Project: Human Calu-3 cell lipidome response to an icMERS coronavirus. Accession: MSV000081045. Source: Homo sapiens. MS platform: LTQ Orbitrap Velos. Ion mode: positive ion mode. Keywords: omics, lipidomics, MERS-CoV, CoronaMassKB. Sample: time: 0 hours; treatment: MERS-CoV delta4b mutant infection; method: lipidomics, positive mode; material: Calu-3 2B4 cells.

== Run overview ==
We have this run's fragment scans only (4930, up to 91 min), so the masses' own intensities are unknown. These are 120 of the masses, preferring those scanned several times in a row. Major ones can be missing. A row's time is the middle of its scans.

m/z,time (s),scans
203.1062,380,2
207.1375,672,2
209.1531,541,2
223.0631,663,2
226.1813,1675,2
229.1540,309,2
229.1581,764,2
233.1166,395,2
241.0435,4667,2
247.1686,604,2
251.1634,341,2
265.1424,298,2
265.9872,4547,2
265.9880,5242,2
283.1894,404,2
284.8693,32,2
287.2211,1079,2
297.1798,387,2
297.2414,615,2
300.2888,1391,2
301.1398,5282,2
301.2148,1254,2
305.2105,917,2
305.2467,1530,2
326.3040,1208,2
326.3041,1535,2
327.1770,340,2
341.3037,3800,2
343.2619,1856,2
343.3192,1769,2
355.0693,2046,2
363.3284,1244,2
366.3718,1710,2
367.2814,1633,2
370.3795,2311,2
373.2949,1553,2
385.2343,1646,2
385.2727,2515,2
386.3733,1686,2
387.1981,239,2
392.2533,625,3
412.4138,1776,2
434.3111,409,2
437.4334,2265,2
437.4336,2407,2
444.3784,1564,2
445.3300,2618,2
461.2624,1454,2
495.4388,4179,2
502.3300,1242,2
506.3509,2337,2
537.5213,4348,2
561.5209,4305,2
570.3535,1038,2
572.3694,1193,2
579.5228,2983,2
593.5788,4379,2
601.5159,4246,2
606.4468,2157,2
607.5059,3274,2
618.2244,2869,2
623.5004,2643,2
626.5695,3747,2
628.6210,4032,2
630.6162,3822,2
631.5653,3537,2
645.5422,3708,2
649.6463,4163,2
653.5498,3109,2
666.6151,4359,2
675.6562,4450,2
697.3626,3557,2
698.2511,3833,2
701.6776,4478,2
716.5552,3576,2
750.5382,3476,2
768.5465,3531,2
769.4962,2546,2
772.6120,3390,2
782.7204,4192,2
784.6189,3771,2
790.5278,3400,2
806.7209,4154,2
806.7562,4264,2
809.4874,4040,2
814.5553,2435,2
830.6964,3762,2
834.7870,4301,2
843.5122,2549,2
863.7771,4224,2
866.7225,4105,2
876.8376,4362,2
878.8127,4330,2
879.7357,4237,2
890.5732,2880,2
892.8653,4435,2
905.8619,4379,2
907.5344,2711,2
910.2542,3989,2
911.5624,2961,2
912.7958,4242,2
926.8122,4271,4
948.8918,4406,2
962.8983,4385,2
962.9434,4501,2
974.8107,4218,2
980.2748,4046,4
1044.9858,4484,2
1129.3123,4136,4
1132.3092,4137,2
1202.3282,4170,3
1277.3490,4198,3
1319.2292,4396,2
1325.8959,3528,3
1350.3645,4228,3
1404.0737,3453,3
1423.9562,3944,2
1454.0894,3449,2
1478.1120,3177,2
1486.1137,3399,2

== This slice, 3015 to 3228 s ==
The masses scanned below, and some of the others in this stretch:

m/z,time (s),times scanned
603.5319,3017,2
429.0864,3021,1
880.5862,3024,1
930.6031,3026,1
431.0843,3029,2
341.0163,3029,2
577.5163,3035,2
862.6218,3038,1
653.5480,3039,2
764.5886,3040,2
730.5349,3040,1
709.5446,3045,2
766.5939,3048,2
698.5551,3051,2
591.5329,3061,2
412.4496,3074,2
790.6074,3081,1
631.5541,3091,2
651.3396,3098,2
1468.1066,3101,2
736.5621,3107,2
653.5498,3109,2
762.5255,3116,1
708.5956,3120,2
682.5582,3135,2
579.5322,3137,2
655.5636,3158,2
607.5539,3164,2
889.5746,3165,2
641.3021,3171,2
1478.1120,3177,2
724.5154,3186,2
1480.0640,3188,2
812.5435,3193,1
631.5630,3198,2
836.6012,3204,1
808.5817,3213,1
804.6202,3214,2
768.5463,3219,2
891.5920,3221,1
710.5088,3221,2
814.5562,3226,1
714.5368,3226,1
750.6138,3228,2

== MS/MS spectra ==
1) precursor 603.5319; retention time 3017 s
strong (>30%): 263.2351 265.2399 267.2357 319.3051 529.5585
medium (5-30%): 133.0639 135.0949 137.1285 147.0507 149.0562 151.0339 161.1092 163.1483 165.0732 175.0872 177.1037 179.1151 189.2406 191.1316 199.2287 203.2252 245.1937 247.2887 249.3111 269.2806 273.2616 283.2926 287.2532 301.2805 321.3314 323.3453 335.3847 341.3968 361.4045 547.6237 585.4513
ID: Best ion formula, uncertain: C39H71O4+. Some main peaks are unassigned, so the spectrum may be mixed.

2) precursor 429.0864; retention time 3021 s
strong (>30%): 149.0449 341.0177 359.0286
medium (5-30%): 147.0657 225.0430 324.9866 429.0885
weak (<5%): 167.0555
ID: Reads as siloxane background ion. Confidence 0.95.

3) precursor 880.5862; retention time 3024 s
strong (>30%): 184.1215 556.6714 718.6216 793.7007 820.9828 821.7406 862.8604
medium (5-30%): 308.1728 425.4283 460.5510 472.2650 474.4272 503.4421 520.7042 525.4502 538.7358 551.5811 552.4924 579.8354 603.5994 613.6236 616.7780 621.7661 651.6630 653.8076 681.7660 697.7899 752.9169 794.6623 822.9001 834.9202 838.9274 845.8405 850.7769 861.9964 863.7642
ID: Best ion formula, uncertain: C45H87NO13P+. This scan alone may not settle the call. Some main peaks are unassigned, so the spectrum may be mixed.

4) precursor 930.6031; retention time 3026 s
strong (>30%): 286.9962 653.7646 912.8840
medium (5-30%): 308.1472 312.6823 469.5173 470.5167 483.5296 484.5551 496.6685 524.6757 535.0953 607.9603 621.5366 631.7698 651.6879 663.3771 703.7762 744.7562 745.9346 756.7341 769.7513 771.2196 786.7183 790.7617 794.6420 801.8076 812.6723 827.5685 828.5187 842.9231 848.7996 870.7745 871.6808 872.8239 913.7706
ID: Likely the lipid PI 40:5 (C49H85O13P, [M+NH4]+). Some main peaks are unassigned, so the spectrum may be mixed.

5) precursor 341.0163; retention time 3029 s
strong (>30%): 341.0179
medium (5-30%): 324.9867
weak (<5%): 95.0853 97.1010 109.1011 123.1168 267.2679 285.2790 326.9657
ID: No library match. Candidate ion formulas, none certain: C10H13O11S+, score 0.08. Low-mass fragments fit 123.1168 C9H15+, 109.1011 C8H13+, 97.1010 C7H13+, 95.0853 C7H11+.

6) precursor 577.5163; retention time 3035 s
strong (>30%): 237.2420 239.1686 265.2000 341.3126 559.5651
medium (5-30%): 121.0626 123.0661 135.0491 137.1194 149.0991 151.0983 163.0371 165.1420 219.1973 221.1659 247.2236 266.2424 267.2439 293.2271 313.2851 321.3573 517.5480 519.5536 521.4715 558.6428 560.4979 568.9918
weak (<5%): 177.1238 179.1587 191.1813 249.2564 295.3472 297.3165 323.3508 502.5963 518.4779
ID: Composition C37H69O4+; not identified further. This scan alone may not settle the call. Some main peaks are unassigned, so the spectrum may be mixed.

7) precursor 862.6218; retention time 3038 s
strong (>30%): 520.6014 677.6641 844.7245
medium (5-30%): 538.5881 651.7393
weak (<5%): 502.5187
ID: Composition C46H88NO13+; not identified further. This scan alone may not settle the call. Some main peaks are unassigned, so the spectrum may be mixed.

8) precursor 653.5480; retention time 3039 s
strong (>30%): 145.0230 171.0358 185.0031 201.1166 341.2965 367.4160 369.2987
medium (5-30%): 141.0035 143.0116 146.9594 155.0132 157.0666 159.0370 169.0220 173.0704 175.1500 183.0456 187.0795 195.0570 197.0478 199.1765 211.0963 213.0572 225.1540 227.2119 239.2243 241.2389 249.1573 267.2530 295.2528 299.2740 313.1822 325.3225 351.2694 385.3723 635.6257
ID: Composition C43H73O4+; not identified further. This scan alone may not settle the call. Some main peaks are unassigned, so the spectrum may be mixed.

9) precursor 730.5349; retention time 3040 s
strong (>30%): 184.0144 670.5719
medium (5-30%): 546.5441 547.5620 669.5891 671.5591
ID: Best ion formula, uncertain: C40H77NO8P+. This scan alone may not settle the call. Some main peaks are unassigned, so the spectrum may be mixed.

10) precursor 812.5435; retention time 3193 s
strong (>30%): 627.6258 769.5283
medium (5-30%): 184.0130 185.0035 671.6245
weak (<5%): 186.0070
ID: Best ion formula, uncertain: C44H79NO10P+. This scan alone may not settle the call. Some main peaks are unassigned, so the spectrum may be mixed.

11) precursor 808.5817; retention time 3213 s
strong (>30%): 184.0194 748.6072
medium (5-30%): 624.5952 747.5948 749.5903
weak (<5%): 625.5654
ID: Best ion formula, uncertain: C46H83NO8P+. This ion alone may not settle the call. Some main peaks are unassigned, so the spectrum may be mixed.

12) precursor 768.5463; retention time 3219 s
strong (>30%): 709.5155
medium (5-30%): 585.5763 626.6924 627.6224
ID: Best ion formula, uncertain: C41H80NNaO8P+. Confidence 0.73. Likely class: Glycerophospholipids. This scan alone may not settle the call.

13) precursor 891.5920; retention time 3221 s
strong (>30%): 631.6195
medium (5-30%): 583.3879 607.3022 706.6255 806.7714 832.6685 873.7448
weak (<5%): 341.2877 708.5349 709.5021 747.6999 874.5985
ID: Best ion formula, uncertain: C47H88O13P+. This ion alone may not settle the call. Confidence 0.59.
Peak assignments: 631.6195 C46H79+

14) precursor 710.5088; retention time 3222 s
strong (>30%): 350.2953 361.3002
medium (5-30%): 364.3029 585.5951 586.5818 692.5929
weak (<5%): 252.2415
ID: Composition C40H73NO7P+; not identified further. Confidence 0.98. Likely class: Glycerophospholipids. This scan alone may not settle the call.

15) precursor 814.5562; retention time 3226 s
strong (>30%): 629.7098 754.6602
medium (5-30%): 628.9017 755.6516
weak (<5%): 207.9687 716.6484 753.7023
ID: Best ion formula, uncertain: C44H81NO10P+. This scan alone may not settle the call. Some main peaks are unassigned, so the spectrum may be mixed.

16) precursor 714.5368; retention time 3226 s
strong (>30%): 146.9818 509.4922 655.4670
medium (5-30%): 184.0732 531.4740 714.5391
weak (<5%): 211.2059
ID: Likely the lipid PC O-30:0 (C38H78NO7P, [M+Na]+). Confidence 0.89.
Peak assignments: 714.5391 precursor | 655.4670 C35H69NaO7P+ loss of C3H9N | 531.4740 C33H64NaO3+ loss of C5H14NO4P | 509.4922 C33H65O3+ | 146.9818 C2H5NaO4P+

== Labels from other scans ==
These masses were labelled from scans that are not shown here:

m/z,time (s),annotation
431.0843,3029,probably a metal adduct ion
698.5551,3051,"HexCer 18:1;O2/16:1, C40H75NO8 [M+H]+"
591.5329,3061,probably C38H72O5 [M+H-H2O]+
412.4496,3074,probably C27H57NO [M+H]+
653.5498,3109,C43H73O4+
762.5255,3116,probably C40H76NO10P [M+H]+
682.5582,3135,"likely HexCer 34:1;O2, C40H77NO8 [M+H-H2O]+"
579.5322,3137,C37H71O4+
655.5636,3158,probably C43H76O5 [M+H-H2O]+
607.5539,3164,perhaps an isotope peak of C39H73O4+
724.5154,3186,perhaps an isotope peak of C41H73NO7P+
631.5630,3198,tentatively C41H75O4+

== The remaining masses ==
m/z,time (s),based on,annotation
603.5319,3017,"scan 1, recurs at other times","tentatively C39H71O4+ (the spectrum may be mixed) (perhaps background, or a peak's tail)"
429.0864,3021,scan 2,probably a siloxane background ion
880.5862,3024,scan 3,tentatively C45H87NO13P+ (the spectrum may be mixed)
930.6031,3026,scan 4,"likely PI 40:5, C49H85O13P [M+NH4]+ (the spectrum may be mixed)"
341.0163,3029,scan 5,unknown
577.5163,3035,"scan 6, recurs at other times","probably C37H69O4+ (the spectrum may be mixed) (perhaps background, or a peak's tail)"
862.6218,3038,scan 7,probably C46H88NO13+ (the spectrum may be mixed)
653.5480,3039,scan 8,probably C43H73O4+ (the spectrum may be mixed)
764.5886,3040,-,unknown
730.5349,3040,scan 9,tentatively C40H77NO8P+ (the spectrum may be mixed)
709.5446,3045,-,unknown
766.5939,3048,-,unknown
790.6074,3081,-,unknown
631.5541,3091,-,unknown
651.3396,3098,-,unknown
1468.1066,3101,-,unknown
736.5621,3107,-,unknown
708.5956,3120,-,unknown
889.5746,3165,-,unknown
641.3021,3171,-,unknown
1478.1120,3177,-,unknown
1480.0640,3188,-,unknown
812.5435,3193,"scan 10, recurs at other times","tentatively C44H79NO10P+ (the spectrum may be mixed) (perhaps background, or a peak's tail)"
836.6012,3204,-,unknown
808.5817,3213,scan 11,tentatively C46H83NO8P+ (the spectrum may be mixed)
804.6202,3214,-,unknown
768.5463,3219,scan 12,tentatively C41H80NNaO8P+
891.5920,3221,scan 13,tentatively C47H88O13P+
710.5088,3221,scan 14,probably C40H73NO7P+
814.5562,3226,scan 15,tentatively C44H81NO10P+ (the spectrum may be mixed)
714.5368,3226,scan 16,"likely PC O-30:0, C38H78NO7P [M+Na]+"
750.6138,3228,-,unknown